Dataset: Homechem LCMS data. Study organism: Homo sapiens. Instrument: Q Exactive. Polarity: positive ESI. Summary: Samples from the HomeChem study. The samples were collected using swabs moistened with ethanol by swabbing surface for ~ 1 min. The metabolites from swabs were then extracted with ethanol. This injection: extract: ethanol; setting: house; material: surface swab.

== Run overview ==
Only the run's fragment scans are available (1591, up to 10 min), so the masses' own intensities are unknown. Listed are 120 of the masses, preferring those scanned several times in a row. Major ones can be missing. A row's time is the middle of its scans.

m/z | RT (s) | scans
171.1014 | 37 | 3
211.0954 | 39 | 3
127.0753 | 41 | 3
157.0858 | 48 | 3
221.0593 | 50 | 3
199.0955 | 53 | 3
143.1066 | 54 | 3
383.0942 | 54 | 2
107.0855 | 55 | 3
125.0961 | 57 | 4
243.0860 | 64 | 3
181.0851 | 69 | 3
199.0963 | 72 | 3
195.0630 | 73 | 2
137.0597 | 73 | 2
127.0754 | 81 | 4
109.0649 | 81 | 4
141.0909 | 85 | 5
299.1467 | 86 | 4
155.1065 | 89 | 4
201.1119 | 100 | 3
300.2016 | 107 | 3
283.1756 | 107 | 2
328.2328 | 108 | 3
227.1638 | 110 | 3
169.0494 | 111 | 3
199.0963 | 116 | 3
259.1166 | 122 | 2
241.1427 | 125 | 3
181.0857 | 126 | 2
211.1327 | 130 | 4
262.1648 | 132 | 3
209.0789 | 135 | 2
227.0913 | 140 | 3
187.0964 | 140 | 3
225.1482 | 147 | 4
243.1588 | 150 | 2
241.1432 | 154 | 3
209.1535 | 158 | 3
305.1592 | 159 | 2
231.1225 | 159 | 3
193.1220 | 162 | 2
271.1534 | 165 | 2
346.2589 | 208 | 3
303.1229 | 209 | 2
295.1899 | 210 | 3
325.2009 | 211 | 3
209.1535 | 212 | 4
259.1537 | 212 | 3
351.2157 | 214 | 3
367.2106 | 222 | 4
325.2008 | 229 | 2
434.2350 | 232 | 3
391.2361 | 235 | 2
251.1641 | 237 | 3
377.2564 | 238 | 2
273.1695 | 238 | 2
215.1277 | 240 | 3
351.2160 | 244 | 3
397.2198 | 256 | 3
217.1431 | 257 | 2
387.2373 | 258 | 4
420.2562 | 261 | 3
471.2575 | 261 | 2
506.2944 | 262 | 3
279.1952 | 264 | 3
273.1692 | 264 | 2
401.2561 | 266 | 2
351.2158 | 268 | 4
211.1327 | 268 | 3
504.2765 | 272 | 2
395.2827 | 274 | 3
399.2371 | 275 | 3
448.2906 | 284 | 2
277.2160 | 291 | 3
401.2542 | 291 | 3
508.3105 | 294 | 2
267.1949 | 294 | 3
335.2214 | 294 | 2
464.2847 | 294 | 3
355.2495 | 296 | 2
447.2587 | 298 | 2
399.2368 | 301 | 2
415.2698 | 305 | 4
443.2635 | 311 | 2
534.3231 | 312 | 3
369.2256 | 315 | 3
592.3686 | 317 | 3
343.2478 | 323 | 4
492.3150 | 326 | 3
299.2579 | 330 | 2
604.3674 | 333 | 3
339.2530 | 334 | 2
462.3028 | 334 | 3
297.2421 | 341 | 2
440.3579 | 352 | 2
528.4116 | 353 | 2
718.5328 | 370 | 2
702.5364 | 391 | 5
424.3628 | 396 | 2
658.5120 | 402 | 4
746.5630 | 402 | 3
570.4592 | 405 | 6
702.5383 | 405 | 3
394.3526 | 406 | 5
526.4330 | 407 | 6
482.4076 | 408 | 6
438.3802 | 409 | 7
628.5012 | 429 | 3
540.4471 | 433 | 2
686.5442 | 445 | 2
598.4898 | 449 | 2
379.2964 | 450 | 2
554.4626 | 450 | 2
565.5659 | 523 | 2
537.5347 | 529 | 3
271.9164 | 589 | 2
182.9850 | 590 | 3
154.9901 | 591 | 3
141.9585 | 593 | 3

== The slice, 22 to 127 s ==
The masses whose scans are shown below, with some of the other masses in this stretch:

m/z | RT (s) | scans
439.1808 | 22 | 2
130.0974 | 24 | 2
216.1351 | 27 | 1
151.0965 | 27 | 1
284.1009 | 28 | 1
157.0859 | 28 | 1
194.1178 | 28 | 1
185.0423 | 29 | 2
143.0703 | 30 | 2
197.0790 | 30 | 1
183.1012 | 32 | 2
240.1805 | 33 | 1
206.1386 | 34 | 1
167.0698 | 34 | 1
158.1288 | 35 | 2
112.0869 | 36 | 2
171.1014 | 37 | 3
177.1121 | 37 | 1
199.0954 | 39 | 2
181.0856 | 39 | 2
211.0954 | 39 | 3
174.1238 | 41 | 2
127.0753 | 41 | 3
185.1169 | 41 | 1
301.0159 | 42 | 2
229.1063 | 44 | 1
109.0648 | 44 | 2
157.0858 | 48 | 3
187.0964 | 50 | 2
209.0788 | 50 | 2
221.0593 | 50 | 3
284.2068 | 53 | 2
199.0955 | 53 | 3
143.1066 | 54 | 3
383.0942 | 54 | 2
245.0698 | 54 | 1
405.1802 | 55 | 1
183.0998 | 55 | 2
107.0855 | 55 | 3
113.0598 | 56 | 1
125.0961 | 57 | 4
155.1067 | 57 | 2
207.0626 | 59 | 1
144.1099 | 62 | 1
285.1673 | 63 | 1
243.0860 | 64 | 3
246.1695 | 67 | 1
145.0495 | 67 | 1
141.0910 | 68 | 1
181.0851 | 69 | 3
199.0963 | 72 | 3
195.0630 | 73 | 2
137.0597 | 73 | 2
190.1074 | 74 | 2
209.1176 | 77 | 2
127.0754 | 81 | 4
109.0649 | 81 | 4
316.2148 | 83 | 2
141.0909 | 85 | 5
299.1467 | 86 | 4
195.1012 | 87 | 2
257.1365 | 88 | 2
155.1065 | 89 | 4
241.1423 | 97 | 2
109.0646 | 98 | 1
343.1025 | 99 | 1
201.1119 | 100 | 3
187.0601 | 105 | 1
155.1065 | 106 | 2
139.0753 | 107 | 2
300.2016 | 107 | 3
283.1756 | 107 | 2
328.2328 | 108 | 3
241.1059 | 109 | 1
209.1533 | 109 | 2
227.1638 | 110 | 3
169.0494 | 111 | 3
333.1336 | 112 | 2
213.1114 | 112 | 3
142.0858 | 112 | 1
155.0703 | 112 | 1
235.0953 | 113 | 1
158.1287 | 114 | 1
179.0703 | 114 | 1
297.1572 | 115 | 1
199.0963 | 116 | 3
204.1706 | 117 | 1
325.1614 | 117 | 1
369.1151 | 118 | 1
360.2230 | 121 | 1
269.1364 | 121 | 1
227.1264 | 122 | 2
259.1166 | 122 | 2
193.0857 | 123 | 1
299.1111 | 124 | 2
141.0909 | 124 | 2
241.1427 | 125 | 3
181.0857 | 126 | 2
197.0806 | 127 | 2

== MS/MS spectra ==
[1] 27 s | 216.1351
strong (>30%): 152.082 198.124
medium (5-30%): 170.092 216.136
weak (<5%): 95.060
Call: Losses from the precursor: H2O to 198.124, C2H6O to 170.092. Small ions: 170.092 C7H12N3O2+. No formula scored well. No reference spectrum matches.

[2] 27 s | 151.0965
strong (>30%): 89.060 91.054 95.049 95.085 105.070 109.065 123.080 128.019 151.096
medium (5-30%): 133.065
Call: Best ion formula, uncertain: C6H15O4+.

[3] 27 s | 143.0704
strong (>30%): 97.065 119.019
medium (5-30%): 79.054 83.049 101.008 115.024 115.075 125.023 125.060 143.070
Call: C7H11O3+; most likely C7H10O3 as [M+H]+. No structure assigned.
Peaks:
- 143.070 C7H11O3+ (precursor)
- 125.060 C7H9O2+ (H2O lost)
- 115.075 C6H11O2+ (CO lost)
- 97.065 C6H9O+ (CH2O2 lost)
- 83.049 C5H7O+ (C2H4O2 lost)
- 79.054 C6H7+ (CH2O2 + H2O lost)

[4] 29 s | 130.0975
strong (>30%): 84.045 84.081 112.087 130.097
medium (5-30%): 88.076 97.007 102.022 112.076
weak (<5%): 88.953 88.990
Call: C5H12N3O+; most likely C5H11N3O as [M+H]+. No structure assigned.
Peaks:
- 130.097 C5H12N3O+ (precursor)
- 112.087 C5H10N3+ (H2O lost)
- 88.076 C4H10NO+ (CH2N2 lost)
- 84.045 C4H6NO+ (CH6N2 lost)

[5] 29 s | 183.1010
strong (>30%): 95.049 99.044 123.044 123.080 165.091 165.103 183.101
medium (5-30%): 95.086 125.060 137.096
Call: C10H15O3+; most likely C10H14O3 as [M+H]+. No structure assigned.
Peaks:
- 183.101 C10H15O3+ (precursor)
- 165.091 C10H13O2+ (H2O lost)
- 137.096 C9H13O+ (CH2O2 lost)
- 125.060 C7H9O2+ (C3H6O lost)
- 123.044 C7H7O2+ (C3H8O lost)
- 99.044 C5H7O2+ (C5H8O lost)
- 95.086 C7H11+ (C3H4O3 lost)
- 95.049 C6H7O+ (C4H8O2 lost)

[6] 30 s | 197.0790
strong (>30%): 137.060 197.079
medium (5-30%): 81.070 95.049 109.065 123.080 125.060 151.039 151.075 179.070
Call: Best ion formula, uncertain: C8H14NaO4+. This ion alone may not settle the call.
Peaks:
- 197.079 C8H14NaO4+ (precursor)
- 137.060 C8H9O2+
- 125.060 C7H9O2+
- 109.065 C7H9O+
- 95.049 C6H7O+
- 81.070 C6H9+

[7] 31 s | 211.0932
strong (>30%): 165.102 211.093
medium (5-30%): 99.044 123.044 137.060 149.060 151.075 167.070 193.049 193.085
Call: Best ion formula, uncertain: C9H16NaO4+. A better scan would help confirm this.

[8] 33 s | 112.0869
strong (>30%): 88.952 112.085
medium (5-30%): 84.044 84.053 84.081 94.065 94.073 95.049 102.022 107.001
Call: Small ions: 84.081 C5H10N+. Possible markers: 84.081 (lysine or pipecolate immonium). No formula scored well. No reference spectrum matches.

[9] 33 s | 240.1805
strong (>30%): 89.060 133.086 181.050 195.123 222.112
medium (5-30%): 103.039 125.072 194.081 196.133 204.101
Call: Best ion formula, uncertain: C10H26NO5+.

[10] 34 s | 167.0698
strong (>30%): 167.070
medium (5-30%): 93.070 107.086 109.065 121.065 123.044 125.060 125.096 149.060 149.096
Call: C9H11O3+; most likely C9H10O3 as [M+H]+. No structure assigned.
Peaks:
- 167.070 C9H11O3+ (precursor)
- 149.060 C9H9O2+ (H2O lost)
- 125.060 C7H9O2+ (C2H2O lost)
- 123.044 C7H7O2+ (C2H4O lost)
- 121.065 C8H9O+ (CH2O2 lost)
- 109.065 C7H9O+ (C2H2O2 lost)
- 93.070 C7H9+ (C2H2O3 lost)

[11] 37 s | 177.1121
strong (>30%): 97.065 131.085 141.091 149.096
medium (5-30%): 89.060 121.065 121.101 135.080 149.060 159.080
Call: C8H17O4+; most likely C8H16O4 as [M+H]+. No structure assigned.
Peaks:
- 141.091 C8H13O2+ (2 H2O lost)
- 97.065 C6H9O+
- 89.060 C4H9O2+ (C4H8O2 lost)

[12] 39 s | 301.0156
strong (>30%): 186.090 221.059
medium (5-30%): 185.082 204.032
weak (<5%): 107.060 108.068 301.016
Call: Losses from the precursor: SO3 to 221.059. Tentative formulas, best first: C10H10ClN4O3S+ 0.44. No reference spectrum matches.

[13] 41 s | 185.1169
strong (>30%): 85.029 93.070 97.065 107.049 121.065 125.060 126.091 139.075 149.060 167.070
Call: C10H17O3+; most likely C10H16O3 as [M+H]+. No structure assigned.
Peaks:
- 139.075 C8H11O2+ (C2H6O lost)
- 125.060 C7H9O2+ (C3H8O lost)
- 121.065 C8H9O+
- 107.049 C7H7O+
- 97.065 C6H9O+ (C4H8O2 lost)
- 93.070 C7H9+ (C3H8O3 lost)
- 85.029 C4H5O2+

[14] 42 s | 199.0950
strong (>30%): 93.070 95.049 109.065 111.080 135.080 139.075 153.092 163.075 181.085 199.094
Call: Losses from the precursor: H2O to 181.085. Small ions: 139.075 C8H11O2+, 111.080 C7H11O+, 109.065 C7H9O+, 95.049 C6H7O+, 93.070 C7H9+. No formula scored well. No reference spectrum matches.

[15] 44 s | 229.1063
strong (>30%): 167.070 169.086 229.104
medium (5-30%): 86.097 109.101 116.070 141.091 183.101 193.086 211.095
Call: Losses from the precursor: H2O to 211.095, 2 H2O to 193.086, CH2O2 to 183.101, C2H4O2 to 169.086. Small ions: 169.086 C9H13O3+, 167.070 C9H11O3+, 141.091 C8H13O2+, 109.101 C8H13+, 86.097 C5H12N+. No formula scored well. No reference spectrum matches.

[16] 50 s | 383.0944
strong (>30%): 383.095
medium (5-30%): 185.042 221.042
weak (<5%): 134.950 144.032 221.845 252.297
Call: Best ion formula, uncertain: C15H20NaO10+.
Peaks:
- 383.095 C15H20NaO10+ (precursor)
- 221.042 C9H10NaO5+
- 185.042 C6H10NaO5+
Ranked candidates for C15H20O10 [M+Na]+:
- Benzoic acid + 1O, 2MeO, O-Hex, COc1cc(C(=O)OC2OC(CO)C(O)C(O)C2O)cc(OC)c1O (0.08)
- Glucosyringic acid, COc1cc(C(=O)O)cc(OC)c1OC1OC(CO)C(O)C(O)C1O (0.08)
- COc1cc(C(=O)OC2OC(CO)C(O)C(O)C2O)cc(O)c1OC (0.07)
- COc1cc(C(=O)O)c(OC)cc1OC1OC(CO)C(O)C(O)C1O (in silico) (0.03)
- other (0.74)

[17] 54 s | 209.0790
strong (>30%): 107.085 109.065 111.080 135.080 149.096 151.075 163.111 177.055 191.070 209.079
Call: Small ions: 151.075 C9H11O2+, 149.096 C10H13O+, 111.080 C7H11O+, 109.065 C7H9O+, 107.085 C8H11+. No formula scored well. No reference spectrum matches.

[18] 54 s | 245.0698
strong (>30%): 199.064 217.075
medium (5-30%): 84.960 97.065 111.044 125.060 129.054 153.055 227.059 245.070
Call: Likely metal adduct ion.

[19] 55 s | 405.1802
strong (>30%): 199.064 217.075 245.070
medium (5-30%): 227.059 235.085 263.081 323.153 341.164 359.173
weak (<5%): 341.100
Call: Losses from the precursor: CH2O2 + H2O to 341.164. Tentative formulas, best first: C16H29N4O6S+ 0.49; C15H35O8P2+ 0.11. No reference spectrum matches.

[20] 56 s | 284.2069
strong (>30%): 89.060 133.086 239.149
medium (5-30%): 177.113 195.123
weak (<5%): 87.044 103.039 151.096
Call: Tentatively 3,6,9,12,15-Pentaoxaheptadecan-1-ol, CCOCCOCCOCCOCCOCCO (C12H26O6, [M+NH4]+). Likely class: Organooxygen compounds.
Peaks:
- 239.149 C10H23O6+ (C2H7N lost)
- 195.123 C8H19O5+ (C4H11NO lost)
- 151.096 C6H15O4+
- 133.086 C6H13O3+
- 89.060 C4H9O2+
Ranked candidates for C12H26O6 [M+NH4]+:
- 3,6,9,12,15-Pentaoxaheptadecan-1-ol, CCOCCOCCOCCOCCOCCO (0.55)
- other (0.45)

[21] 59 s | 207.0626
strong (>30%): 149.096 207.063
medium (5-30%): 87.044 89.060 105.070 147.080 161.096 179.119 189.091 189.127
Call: Best ion formula, uncertain: C9H12NaO4+. This ion alone may not settle the call.

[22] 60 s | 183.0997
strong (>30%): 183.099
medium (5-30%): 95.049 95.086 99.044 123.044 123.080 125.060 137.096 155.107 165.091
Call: Small ions: 155.107 C9H15O2+, 137.096 C9H13O+, 125.060 C7H9O2+, 123.044 C7H7O2+, 99.044 C5H7O2+, 95.086 C7H11+, 95.049 C6H7O+. No formula scored well. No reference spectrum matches.

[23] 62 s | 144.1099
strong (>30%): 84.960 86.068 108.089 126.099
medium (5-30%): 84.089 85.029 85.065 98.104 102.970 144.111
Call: Ion formula C8H15O2+; adduct and structure open. What was isolated is the M+1 isotope of that ion.

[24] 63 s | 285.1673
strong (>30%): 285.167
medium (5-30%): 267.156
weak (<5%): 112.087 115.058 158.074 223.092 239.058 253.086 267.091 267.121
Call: Best ion formula, uncertain: C13H26NaO5+.
Peaks:
- 285.167 C13H26NaO5+ (precursor)
- 267.156 C13H24NaO4+ (H2O lost)

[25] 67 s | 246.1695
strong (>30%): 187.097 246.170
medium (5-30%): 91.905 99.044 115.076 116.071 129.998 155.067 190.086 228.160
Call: C12H24NO4+; most likely C12H24NO4 as [M]+. No structure assigned. Likely class: Organonitrogen compounds.
Peaks:
- 246.170 C12H24NO4+ (precursor)
- 187.097 C9H15O4+ (C3H9N lost)
- 116.071 C5H10NO2+
- 115.076 C6H11O2+
- 99.044 C5H7O2+

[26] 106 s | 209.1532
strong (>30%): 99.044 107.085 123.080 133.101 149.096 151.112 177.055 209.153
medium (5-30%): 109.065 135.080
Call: C13H21O2+; most likely C13H20O2 as [M+H]+. No structure assigned.
Peaks:
- 209.153 C13H21O2+ (precursor)
- 151.112 C10H15O+ (C3H6O lost)
- 149.096 C10H13O+ (C3H8O lost)
- 133.101 C10H13+ (C3H8O2 lost)
- 109.065 C7H9O+
- 107.085 C8H11+
- 99.044 C5H7O2+

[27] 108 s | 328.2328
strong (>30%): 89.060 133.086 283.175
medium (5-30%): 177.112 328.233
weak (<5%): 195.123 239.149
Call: Tentatively CCOCCOCCOCCOCCOCCOCCO (C14H30O7, [M+NH4]+). Likely class: Organooxygen compounds.
Peaks:
- 328.233 C14H34NO7+ (precursor)
- 283.175 C12H27O7+ (C2H7N lost)
- 195.123 C8H19O5+
- 177.112 C8H17O4+
- 133.086 C6H13O3+
- 89.060 C4H9O2+
Ranked candidates for C14H30O7 [M+NH4]+:
- CCOCCOCCOCCOCCOCCOCCO (0.63)
- other (0.37)

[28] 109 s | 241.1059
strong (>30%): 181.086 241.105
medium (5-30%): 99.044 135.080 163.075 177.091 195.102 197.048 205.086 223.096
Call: Losses from the precursor: H2O to 223.096, 2 H2O to 205.086, CH2O2 to 195.102, C2H4O2 to 181.086. Small ions: 99.044 C5H7O2+. No formula scored well. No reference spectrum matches.

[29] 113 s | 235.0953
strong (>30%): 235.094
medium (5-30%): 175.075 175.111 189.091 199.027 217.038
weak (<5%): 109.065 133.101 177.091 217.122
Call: Losses from the precursor: CH2O2 to 189.091, C2H4O2 to 175.075. Small ions: 133.101 C10H13+, 109.065 C7H9O+. No formula scored well. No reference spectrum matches.

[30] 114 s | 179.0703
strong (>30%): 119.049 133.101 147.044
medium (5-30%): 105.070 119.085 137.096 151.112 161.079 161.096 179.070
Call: [M+H]+ of C10H10O3; a weak lead is Methyl 4-hydroxycinnamate, COC(=O)C=Cc1ccc(O)cc1 or something close to it.
Peaks:
- 179.070 C10H11O3+ (precursor)
- 147.044 C9H7O2+ (CH4O lost)
- 119.049 C8H7O+ (C2H4O2 lost)
- 105.070 C8H9+ (C2H2O3 lost)
Ranked candidates for C10H10O3 [M+H]+:
- Methyl 4-hydroxycinnamate, COC(=O)C=Cc1ccc(O)cc1 (0.34)
- Coniferyl aldehyde, COc1cc(C=CC=O)ccc1O (0.07)
- other (0.59)

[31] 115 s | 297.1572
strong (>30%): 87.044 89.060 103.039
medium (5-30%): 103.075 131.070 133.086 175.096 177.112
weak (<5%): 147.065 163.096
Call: Probably not a sample metabolite as such: magnesium adduct ion, MgC17H23NO2+.

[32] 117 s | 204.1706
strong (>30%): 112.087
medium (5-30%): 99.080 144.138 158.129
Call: Best ion formula, uncertain: C9H22N3O2+.
Peaks:
- 158.129 C7H16N3O+ (C2H6O lost)
- 144.138 C8H18NO+ (CH4N2O lost)
- 112.087 C5H10N3+
- 99.080 C6H11O+
Ranked candidates for C9H21N3O2 [M+H]+:
- 2-(4,4-diethoxybutyl)guanidine, CCOC(CCCN=C(N)N)OCC (0.42)
- other (0.58)

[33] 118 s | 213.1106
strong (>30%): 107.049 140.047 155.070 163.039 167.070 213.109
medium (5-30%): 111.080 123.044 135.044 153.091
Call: Losses from the precursor: C2H6O to 167.070. Small ions: 155.070 C8H11O3+, 123.044 C7H7O2+, 111.080 C7H11O+, 107.049 C7H7O+. No formula scored well. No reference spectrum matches.

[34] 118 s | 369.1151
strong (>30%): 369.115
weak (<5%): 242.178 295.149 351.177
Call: Ion formula C15H22NaO9+; adduct and structure open. A better scan would help confirm this.

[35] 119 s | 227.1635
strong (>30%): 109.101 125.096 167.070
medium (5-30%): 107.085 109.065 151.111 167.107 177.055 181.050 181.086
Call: C13H23O3+; most likely C13H22O3 as [M+H]+. No structure assigned.
Peaks:
- 167.107 C10H15O2+ (C3H8O lost)
- 151.111 C10H15O+ (C3H8O2 lost)
- 109.101 C8H13+
- 109.065 C7H9O+
- 107.085 C8H11+

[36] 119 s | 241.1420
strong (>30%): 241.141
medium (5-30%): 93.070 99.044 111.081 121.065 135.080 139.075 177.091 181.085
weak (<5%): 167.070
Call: Small ions: 167.070 C9H11O3+, 121.065 C8H9O+, 111.081 C7H11O+, 99.044 C5H7O2+, 93.070 C7H9+. No formula scored well. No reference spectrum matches.

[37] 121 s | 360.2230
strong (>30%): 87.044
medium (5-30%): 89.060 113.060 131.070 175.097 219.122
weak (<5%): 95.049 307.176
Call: Small ions: 131.070 C6H11O3+, 113.060 C6H9O2+, 89.060 C4H9O2+, 87.044 C4H7O2+. No formula scored well. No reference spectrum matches.

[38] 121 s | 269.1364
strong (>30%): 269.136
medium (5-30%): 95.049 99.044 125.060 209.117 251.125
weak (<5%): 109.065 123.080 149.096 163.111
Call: Best ion formula, uncertain: C12H22NaO5+. A better scan would help confirm this.
Peaks:
- 269.136 C12H22NaO5+ (precursor)
- 251.125 C12H20NaO4+ (H2O lost)
- 209.117 C12H17O3+
- 163.111 C11H15O+
- 149.096 C10H13O+
- 125.060 C7H9O2+
- 109.065 C7H9O+
- 99.044 C5H7O2+
- 95.049 C6H7O+

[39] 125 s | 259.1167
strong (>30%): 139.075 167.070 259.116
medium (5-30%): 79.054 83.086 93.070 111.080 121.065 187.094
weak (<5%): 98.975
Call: Tentative formulas, best first: C12H19O6+ 0.82. Top candidate: [M+H]+ of C12H18O6. Assuming C12H19O6+: fragments: 167.070 C9H11O3+, 139.075 C8H11O2+, 121.065 C8H9O+, 111.080 C7H11O+, 93.070 C7H9+, 83.086 C6H11+, 79.054 C6H7+. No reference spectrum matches.

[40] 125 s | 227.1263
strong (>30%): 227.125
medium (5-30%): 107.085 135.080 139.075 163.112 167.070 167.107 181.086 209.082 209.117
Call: Losses from the precursor: C2H6O to 181.086. Small ions: 167.107 C10H15O2+, 167.070 C9H11O3+, 163.112 C11H15O+, 107.085 C8H11+. No formula scored well. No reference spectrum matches.

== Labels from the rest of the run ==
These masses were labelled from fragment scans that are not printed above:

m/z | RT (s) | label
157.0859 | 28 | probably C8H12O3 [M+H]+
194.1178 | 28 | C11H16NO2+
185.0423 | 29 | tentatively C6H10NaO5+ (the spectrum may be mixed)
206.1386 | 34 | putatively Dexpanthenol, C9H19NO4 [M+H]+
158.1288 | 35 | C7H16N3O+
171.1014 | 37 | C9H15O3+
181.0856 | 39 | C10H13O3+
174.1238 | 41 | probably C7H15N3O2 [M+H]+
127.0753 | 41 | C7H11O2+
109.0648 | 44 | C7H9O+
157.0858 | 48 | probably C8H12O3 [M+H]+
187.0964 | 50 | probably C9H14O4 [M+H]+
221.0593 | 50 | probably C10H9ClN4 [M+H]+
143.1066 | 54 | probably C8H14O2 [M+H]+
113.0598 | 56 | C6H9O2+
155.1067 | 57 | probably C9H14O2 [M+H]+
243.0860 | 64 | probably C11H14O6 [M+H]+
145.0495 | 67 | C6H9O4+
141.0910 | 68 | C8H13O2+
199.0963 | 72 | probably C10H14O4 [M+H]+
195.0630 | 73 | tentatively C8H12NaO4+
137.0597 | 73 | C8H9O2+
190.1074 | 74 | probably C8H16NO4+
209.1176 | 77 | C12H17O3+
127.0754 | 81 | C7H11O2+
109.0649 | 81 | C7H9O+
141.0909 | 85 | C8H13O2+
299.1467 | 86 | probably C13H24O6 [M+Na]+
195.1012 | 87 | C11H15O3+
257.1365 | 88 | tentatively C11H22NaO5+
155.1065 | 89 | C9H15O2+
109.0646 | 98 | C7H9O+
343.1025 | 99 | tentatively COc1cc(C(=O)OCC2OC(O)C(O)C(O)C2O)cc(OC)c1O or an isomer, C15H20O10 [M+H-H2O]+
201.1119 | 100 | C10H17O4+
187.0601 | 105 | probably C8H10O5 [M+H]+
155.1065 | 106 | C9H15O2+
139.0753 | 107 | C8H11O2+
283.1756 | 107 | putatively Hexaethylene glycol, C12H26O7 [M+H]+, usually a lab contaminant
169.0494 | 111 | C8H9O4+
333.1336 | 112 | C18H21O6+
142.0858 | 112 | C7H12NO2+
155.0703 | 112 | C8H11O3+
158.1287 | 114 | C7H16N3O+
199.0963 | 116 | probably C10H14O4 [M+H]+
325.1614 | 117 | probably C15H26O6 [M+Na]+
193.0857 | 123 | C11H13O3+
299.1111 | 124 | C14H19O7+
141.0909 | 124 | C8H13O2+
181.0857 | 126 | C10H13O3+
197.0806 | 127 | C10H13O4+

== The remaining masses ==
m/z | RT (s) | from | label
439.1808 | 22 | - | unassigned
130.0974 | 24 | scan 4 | probably C5H11N3O [M+H]+
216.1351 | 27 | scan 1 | unassigned
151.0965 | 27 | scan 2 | tentatively C6H15O4+
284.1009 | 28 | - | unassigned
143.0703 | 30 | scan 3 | probably C7H10O3 [M+H]+
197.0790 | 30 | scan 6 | tentatively C8H14NaO4+
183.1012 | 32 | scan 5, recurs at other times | probably C10H14O3 [M+H]+ (perhaps background, or a peak's tail)
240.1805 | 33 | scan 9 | tentatively C10H26NO5+
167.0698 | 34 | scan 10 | probably C9H10O3 [M+H]+
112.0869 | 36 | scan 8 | unassigned
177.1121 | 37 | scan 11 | probably C8H16O4 [M+H]+
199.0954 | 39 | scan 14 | unassigned
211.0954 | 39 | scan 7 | tentatively C9H16NaO4+
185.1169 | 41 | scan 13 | probably C10H16O3 [M+H]+
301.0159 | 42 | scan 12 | unassigned
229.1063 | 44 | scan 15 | unassigned
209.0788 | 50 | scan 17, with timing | probably [M+Na]+ of the molecule that gives 187.0964 (C9H14O4)
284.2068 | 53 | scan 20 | tentatively 3,6,9,12,15-Pentaoxaheptadecan-1-ol, C12H26O6 [M+NH4]+, usually a lab contaminant
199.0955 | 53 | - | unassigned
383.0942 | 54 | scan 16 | tentatively C15H20NaO10+
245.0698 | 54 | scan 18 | probably a metal adduct ion
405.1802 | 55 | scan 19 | unassigned
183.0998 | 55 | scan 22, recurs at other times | unassigned (perhaps background, or a peak's tail)
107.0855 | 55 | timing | probably [M+H-2H2O]+ of the molecule that gives 143.1066 (C8H14O2)
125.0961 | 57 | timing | probably [M+H-H2O]+ of the molecule that gives 143.1066 (C8H14O2)
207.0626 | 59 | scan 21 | tentatively C9H12NaO4+
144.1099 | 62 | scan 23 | perhaps an isotope peak of C8H15O2+
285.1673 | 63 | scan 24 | tentatively C13H26NaO5+
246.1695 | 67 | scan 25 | probably C12H24NO4 [M]+
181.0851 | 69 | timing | probably [M+H-H2O]+ of the molecule that gives 199.0963 (C10H14O4)
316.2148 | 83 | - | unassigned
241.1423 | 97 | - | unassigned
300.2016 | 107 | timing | probably [M+NH4]+ of the molecule that gives 283.1756 (putatively Hexaethylene glycol), usually a lab contaminant
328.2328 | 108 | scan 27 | tentatively CCOCCOCCOCCOCCOCCOCCO, C14H30O7 [M+NH4]+, usually a lab contaminant
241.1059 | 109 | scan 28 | unassigned
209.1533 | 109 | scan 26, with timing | probably [M+H-H2O]+ of the molecule that gives 227.1638 (C13H22O3)
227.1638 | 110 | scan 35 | probably C13H22O3 [M+H]+
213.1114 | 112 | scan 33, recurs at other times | unassigned (perhaps background, or a peak's tail)
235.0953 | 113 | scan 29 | unassigned
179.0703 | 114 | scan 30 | tentatively Methyl 4-hydroxycinnamate or an isomer, C10H10O3 [M+H]+
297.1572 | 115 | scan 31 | probably a magnesium adduct ion
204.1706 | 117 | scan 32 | tentatively C9H22N3O2+
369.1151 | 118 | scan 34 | probably C15H22NaO9+
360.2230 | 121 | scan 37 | unassigned
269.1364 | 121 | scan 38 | tentatively C12H22NaO5+
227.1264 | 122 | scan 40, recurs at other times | unassigned (perhaps background, or a peak's tail)
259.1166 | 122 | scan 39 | unassigned
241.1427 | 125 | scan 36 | unassigned

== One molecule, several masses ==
- At 50 s, 2 masses probably come from one molecule, C9H14O4: 187.0964 [M+H]+ and 209.0788 [M+Na]+.
- At 54 s, 3 masses probably come from one molecule, C8H14O2: 143.1066 [M+H]+, 125.0961 [M+H-H2O]+ and 107.0855 [M+H-2H2O]+.
- At 72 s, 2 masses probably come from one molecule, C10H14O4: 199.0963 [M+H]+ and 181.0851 [M+H-H2O]+.
- At 107 s, 2 masses probably come from one molecule, putatively Hexaethylene glycol (C12H26O7), usually a lab contaminant: 283.1756 [M+H]+ and 300.2016 [M+NH4]+.
- At 110 s, 2 masses probably come from one molecule, C13H22O3: 227.1638 [M+H]+ and 209.1533 [M+H-H2O]+.